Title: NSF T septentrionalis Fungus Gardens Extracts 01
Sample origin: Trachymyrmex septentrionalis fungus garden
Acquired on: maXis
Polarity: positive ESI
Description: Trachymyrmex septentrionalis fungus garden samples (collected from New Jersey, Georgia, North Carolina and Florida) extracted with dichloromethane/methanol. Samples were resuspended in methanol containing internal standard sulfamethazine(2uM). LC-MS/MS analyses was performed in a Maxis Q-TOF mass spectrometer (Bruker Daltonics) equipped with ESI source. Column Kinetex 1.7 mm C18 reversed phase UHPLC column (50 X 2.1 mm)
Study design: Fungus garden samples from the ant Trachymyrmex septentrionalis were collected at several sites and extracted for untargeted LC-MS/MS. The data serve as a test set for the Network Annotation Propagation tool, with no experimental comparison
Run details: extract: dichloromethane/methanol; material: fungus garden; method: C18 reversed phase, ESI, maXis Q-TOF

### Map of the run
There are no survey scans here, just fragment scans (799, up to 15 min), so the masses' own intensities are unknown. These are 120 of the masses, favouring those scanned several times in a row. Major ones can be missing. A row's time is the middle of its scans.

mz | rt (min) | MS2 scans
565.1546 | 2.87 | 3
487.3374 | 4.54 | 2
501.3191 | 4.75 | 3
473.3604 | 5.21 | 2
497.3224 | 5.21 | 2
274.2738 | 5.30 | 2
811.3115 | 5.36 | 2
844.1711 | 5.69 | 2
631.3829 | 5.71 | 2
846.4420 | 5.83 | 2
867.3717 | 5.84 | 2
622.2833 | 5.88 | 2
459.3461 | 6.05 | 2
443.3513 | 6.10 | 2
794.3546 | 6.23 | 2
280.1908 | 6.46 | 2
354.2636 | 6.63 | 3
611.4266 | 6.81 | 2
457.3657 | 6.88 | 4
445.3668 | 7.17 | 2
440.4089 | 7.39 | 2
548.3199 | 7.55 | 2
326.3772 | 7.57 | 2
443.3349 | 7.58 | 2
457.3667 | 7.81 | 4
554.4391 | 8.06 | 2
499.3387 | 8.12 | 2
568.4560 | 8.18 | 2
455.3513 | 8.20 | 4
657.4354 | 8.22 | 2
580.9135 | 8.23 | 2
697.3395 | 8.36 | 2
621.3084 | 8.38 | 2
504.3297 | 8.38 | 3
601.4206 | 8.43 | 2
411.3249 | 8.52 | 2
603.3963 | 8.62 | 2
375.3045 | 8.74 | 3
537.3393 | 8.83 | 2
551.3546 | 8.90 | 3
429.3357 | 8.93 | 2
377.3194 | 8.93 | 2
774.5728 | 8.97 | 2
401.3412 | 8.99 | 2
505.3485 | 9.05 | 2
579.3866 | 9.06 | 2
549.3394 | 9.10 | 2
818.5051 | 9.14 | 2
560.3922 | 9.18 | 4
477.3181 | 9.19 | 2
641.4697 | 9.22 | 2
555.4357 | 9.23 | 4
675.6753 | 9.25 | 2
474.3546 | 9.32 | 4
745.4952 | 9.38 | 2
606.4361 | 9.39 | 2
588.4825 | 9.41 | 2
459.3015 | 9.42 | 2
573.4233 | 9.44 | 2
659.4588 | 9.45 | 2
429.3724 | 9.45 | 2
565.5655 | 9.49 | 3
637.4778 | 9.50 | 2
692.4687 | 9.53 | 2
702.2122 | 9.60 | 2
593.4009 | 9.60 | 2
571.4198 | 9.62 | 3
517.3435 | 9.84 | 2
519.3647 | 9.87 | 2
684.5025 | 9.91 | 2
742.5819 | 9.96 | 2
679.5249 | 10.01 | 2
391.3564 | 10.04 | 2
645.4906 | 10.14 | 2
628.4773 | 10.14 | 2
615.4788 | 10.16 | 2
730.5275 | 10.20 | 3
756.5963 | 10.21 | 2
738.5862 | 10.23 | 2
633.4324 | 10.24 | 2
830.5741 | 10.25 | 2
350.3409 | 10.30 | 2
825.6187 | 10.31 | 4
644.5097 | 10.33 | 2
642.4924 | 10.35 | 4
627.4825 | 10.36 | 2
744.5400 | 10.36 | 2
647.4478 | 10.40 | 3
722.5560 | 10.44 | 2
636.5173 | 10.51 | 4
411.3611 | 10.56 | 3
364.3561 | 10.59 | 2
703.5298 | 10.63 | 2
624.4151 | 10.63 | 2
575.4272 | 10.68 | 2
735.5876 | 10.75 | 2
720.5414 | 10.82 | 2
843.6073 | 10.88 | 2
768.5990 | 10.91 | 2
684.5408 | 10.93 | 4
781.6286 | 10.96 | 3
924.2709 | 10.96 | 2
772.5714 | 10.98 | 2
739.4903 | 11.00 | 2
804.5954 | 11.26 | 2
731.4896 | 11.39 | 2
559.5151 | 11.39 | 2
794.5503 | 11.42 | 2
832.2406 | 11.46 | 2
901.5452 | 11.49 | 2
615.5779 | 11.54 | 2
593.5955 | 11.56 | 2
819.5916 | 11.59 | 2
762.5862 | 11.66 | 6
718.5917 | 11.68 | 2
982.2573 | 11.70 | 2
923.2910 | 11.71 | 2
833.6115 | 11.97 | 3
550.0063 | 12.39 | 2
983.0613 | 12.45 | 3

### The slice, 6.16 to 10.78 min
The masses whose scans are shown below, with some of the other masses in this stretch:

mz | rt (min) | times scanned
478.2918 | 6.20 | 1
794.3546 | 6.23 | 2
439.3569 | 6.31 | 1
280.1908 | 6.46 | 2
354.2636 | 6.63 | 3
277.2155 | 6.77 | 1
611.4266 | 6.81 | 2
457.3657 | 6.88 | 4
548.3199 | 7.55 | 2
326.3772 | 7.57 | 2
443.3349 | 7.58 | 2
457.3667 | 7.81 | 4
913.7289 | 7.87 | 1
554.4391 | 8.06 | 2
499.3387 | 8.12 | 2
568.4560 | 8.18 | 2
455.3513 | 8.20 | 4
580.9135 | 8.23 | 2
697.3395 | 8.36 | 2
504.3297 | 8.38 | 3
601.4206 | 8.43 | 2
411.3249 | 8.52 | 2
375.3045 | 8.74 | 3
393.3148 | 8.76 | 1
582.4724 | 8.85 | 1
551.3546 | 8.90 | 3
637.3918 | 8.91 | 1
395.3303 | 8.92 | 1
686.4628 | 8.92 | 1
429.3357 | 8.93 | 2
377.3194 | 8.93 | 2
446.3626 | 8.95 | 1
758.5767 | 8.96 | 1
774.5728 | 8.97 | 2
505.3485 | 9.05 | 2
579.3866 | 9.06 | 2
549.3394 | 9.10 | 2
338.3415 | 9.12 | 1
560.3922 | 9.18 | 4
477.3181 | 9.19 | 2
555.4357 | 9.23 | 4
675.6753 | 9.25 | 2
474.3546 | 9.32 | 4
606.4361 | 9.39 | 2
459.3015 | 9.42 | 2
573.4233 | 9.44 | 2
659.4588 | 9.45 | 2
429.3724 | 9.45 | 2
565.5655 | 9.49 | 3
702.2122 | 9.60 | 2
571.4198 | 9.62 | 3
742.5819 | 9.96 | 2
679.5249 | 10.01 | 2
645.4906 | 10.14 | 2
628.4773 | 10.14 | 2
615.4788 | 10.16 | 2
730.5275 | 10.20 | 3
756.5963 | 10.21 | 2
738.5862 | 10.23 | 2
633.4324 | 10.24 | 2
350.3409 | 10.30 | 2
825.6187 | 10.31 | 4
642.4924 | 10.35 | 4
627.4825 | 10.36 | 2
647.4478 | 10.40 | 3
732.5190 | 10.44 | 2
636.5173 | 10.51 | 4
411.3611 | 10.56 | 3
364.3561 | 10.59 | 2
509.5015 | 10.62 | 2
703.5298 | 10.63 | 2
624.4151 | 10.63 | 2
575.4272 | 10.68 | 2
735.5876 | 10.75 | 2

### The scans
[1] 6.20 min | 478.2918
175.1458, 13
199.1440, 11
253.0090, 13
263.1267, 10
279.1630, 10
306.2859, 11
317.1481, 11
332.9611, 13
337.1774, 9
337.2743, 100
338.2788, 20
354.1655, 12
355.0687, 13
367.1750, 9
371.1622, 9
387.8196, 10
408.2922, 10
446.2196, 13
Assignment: Assigned ions: 337.2743 C21H37O3+, 337.1774 C15H30O6P+. lysophosphatidylethanolamine; LPE 18:2; C23H44NO7P; [M+H]+.

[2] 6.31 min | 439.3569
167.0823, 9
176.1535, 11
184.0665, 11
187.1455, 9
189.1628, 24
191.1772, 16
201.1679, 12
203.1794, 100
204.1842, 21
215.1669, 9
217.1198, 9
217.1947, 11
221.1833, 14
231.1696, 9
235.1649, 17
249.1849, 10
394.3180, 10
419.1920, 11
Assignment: The ion is C30H47O2+. Likely class: Prenol lipids.

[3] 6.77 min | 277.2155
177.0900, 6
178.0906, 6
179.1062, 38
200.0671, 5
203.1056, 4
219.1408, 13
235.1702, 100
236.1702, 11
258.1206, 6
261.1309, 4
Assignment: The ion is C18H29O2+.

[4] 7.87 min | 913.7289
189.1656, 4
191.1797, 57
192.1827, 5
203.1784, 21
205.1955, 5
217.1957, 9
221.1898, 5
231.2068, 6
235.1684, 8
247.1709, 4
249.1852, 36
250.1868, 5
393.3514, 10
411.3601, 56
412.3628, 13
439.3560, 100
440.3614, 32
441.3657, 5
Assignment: The ion is C60H97O6+.

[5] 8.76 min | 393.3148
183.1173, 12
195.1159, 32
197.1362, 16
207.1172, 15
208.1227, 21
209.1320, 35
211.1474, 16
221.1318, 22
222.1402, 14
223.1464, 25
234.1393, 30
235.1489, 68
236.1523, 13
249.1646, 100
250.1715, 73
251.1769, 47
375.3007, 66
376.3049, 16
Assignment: Best ion formula, uncertain: C28H41O+.

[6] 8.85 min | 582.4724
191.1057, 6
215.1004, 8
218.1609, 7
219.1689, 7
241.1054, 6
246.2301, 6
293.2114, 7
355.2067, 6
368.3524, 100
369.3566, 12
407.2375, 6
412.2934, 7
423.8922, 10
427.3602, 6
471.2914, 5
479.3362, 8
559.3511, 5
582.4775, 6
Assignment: Best ion formula, uncertain: C34H64NO6+.

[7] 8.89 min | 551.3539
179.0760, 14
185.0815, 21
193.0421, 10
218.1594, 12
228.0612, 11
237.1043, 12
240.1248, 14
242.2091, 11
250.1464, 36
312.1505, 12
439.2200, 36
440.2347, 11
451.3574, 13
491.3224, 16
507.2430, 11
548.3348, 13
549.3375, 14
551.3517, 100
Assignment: Best ion formula, uncertain: C29H52NaO8+. A better scan would help confirm this.

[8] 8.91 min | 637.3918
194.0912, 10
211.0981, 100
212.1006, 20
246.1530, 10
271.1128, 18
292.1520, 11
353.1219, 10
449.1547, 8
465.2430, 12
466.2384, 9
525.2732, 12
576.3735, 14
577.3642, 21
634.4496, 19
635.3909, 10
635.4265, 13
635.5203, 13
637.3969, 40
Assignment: Best ion formula, uncertain: C35H57O10+. A better scan would help confirm this.

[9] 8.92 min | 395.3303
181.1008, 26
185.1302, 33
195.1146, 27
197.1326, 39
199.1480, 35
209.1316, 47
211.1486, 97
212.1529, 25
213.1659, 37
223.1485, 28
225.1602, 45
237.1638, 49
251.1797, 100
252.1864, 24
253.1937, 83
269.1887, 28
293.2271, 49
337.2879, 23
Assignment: The ion is C28H43O+.
Chance of each structure for C28H42O [M+H]+:
CC(C)C(C)C=CC(C)C1CC=C2C3=C(CCC21C)C1(C)CCC(O)CC1=CC3 10%
none of these 90%

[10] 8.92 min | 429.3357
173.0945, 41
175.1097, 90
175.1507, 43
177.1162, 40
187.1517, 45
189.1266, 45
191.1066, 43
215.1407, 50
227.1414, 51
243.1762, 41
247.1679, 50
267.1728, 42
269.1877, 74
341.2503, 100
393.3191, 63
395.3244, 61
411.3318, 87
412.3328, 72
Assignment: Best ion formula, uncertain: C28H45O3+. Some main peaks are unassigned, so the spectrum may be mixed.

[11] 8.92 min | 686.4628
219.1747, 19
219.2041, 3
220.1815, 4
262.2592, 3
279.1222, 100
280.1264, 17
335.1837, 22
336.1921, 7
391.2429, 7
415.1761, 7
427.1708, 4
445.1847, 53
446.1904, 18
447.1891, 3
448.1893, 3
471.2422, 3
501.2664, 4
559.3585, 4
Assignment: Likely formula C40H60O8 ([M+NH4]+, ion C40H64NO8+). Likely class: Benzene and substituted derivatives.
Chance of each structure for C40H60O8 [M+NH4]+:
CC(COC=O)(COC(=O)CCc1cc(C(C)(C)C)c(O)c(C(C)(C)C)c1)COC(=O)CCc1cc(C(C)(C)C)c(O)c(C(C)(C)C)c1 8%
CC(C)(C)c1cc(CCC(=O)OCC2(COC(=O)CCc3cc(C(C)(C)C)c(O)c(C(C)(C)C)c3)COCOC2)cc(C(C)(C)C)c1O (in silico) 4%
none of these 88%

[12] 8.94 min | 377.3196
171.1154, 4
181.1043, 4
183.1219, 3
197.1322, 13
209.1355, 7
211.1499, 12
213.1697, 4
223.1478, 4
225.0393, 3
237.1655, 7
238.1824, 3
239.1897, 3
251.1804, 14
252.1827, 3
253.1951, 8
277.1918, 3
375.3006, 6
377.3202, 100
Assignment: Best ion formula, uncertain: C28H41+.

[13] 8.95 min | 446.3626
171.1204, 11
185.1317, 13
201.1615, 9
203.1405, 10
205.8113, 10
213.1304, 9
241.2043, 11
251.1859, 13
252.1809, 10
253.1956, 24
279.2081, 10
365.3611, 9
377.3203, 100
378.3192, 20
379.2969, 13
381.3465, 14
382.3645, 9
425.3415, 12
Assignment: The ion is C28H48NO3+.

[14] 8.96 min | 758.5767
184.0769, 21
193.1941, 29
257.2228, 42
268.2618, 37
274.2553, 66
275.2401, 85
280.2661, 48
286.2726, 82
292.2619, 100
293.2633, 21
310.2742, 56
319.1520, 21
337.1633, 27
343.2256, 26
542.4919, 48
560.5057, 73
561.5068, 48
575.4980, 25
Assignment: A weak lead: HexCer 36:2;O4, C42H79NO10, [M+H]+.

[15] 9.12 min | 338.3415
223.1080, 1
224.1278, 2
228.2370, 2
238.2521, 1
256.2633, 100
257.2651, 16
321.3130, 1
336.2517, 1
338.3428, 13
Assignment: Likely formula C22H43NO ([M+H]+, ion C22H44NO+).
Chance of each structure for C22H43NO [M+H]+:
N-cyclohexylhexadecanamide, CCCCCCCCCCCCCCCC(=O)NC1CCCCC1 34%
none of these 66%

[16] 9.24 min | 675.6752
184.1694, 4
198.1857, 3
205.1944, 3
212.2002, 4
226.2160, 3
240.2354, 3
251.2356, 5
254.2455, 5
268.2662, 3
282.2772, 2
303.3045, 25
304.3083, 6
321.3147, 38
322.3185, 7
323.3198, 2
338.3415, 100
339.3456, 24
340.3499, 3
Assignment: The ion is C44H87N2O2+. Likely class: Fatty Acyls.

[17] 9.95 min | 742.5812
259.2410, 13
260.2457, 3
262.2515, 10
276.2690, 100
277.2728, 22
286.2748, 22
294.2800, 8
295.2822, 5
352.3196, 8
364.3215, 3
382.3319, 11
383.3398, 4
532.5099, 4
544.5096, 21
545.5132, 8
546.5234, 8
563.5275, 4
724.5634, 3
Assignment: [M+H]+ of HexCer 36:2;O3, C42H79NO9.

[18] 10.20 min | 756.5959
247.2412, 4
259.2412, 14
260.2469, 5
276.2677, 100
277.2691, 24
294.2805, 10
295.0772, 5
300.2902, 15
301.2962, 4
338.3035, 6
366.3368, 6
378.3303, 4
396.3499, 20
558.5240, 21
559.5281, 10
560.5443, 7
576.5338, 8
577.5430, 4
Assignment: Likely formula C43H81NO9 ([M+H]+, ion C43H82NO9+). Likely class: Sphingolipids.

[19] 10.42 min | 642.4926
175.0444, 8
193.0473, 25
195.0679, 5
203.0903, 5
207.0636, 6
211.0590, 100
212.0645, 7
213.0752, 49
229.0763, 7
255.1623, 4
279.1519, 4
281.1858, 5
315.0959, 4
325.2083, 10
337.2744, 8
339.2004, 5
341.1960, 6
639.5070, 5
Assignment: Likely formula C36H64O8 ([M+NH4]+, ion C36H68NO8+). Another ion of the same compound would help confirm this.

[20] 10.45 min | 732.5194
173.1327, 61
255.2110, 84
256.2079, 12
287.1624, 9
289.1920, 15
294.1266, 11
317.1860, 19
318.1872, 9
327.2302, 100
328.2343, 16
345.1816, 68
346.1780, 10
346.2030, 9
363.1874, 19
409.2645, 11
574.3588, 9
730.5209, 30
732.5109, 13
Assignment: The ion is C46H70NO6+. A better scan would help confirm this.
Chance of each structure for C46H66O6 [M+NH4]+:
CC(C)c1ccc2c(c1)CCC1C(C)(C(=O)OCC(O)CCC(O)COC(=O)C3(C)CCCC4(C)c5ccc(C(C)C)cc5CCC34)CCCC21C 6%
CC(C)c1ccc2c(c1)CCC1C(C)(C(=O)OCCOCCOCCOC(=O)C3(C)CCCC4(C)c5ccc(C(C)C)cc5CCC34)CCCC21C 4%
none of these 90%

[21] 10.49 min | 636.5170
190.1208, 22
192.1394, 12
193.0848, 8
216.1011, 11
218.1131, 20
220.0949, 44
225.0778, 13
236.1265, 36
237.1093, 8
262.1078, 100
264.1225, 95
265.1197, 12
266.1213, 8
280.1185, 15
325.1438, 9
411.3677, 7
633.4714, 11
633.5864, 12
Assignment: Best ion formula, uncertain: C38H70NO6+. A better scan would help confirm this.

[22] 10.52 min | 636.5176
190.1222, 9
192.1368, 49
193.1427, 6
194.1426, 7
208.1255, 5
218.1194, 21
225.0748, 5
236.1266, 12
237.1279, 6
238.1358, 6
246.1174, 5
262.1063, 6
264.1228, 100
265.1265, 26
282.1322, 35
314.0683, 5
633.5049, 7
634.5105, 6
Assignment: Best ion formula, uncertain: C38H70NO6+. A better scan would help confirm this.

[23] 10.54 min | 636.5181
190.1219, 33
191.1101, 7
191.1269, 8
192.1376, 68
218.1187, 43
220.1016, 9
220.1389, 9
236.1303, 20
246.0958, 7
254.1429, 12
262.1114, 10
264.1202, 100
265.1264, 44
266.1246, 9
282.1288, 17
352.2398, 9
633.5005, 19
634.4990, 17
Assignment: Best ion formula, uncertain: C38H70NO6+. A better scan would help confirm this.

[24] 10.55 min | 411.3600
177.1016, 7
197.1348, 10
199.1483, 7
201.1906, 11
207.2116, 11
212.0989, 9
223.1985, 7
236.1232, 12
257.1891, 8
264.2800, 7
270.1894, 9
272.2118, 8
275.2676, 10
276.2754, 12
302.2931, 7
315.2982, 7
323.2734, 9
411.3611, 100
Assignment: Best ion formula, uncertain: C29H47O+. A better scan would help confirm this.

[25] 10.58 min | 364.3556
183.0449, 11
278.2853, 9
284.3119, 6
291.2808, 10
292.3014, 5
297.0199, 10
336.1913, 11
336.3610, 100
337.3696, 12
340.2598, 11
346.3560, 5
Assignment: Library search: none. Formula candidates: C24H46NO+ 0.23. Mass differences fit CO to 336.3610.

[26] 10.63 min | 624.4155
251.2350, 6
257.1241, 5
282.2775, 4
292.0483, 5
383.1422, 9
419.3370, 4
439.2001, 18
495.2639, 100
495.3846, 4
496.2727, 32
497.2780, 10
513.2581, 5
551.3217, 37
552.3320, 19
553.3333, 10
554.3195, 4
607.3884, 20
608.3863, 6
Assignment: Best ion formula, uncertain: C38H59NO4P+. Another ion of the same compound would help confirm this.

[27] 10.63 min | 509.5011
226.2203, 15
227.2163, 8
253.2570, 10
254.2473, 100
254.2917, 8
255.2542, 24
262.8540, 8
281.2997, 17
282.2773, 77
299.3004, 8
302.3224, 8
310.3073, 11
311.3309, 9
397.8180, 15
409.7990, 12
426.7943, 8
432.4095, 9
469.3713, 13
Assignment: Best ion formula, uncertain: C32H65N2O2+. A better scan would help confirm this.

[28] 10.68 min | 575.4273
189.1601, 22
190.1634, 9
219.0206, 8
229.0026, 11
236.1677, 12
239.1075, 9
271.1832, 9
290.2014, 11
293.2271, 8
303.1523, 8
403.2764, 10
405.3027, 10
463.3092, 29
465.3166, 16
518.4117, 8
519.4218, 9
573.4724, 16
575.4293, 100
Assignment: Best ion formula, uncertain: C33H60NaO6+. A better scan would help confirm this.

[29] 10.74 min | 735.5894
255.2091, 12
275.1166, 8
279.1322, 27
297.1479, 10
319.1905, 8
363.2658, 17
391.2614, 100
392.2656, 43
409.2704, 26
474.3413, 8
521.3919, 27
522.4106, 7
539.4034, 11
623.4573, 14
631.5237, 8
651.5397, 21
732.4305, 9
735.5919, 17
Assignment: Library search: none. Formula candidates: C43H79N2O7+ 0.09.

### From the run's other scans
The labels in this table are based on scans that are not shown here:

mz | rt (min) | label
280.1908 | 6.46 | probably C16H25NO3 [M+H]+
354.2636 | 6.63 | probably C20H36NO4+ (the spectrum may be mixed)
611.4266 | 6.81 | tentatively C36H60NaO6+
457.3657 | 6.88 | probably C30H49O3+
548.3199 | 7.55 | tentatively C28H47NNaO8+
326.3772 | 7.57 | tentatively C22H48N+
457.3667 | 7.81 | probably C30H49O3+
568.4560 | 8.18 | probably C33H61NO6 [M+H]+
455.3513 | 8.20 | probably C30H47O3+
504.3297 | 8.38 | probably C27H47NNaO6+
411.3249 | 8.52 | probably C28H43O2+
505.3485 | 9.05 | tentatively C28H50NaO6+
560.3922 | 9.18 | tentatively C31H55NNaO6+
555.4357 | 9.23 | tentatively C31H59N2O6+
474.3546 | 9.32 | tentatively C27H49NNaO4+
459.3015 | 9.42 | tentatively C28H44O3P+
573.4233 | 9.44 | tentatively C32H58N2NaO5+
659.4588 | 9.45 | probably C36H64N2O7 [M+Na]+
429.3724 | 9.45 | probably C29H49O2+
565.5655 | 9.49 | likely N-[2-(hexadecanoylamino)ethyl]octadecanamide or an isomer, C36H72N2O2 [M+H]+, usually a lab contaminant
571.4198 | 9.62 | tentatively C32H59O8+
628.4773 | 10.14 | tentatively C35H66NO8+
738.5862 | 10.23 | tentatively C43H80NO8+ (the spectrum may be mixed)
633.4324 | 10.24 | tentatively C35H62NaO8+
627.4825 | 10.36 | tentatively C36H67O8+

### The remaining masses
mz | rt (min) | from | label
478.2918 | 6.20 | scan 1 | LPE 18:2, C23H44NO7P [M+H]+
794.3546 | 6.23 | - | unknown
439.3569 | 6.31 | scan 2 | C30H47O2+
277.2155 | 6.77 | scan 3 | C18H29O2+
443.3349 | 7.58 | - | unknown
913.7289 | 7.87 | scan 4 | C60H97O6+
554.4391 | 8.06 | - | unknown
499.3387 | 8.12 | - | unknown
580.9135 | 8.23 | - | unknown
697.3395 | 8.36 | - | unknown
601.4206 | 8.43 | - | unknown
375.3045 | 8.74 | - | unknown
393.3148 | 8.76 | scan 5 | tentatively C28H41O+
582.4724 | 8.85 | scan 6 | tentatively C34H64NO6+
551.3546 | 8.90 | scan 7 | tentatively C29H52NaO8+
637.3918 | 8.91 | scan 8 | tentatively C35H57O10+
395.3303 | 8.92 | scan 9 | C28H43O+
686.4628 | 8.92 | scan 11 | probably C40H60O8 [M+NH4]+
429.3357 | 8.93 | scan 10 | tentatively C28H45O3+ (the spectrum may be mixed)
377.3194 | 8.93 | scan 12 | tentatively C28H41+
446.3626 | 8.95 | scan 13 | probably C28H48NO3+
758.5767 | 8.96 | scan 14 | tentatively HexCer 36:2;O4, C42H79NO10 [M+H]+
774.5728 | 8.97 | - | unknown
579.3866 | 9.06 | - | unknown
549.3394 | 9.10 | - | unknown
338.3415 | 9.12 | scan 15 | probably C22H43NO [M+H]+
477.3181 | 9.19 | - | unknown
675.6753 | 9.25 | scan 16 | C44H87N2O2+
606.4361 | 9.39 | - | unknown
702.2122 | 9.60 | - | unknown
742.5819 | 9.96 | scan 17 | HexCer 36:2;O3, C42H79NO9 [M+H]+
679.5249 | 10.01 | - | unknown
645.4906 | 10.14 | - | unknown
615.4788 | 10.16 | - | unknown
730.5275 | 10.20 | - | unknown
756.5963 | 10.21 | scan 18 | probably C43H81NO9 [M+H]+
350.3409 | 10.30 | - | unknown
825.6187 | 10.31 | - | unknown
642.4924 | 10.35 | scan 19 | probably C36H64O8 [M+NH4]+
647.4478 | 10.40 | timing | probably [M+Na]+ of the molecule that gives 642.4924 (C36H64O8)
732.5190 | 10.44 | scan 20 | probably C46H70NO6+
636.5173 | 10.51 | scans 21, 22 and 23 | tentatively C38H70NO6+
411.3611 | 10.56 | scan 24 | tentatively C29H47O+
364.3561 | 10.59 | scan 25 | unknown
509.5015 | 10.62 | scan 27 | tentatively C32H65N2O2+
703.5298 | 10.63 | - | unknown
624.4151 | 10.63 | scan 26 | tentatively C38H59NO4P+
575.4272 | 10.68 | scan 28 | tentatively C33H60NaO6+
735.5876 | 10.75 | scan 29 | unknown

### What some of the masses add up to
- At 10.35 min, 2 masses probably come from one molecule, C36H64O8: 642.4924 [M+NH4]+ and 647.4478 [M+Na]+.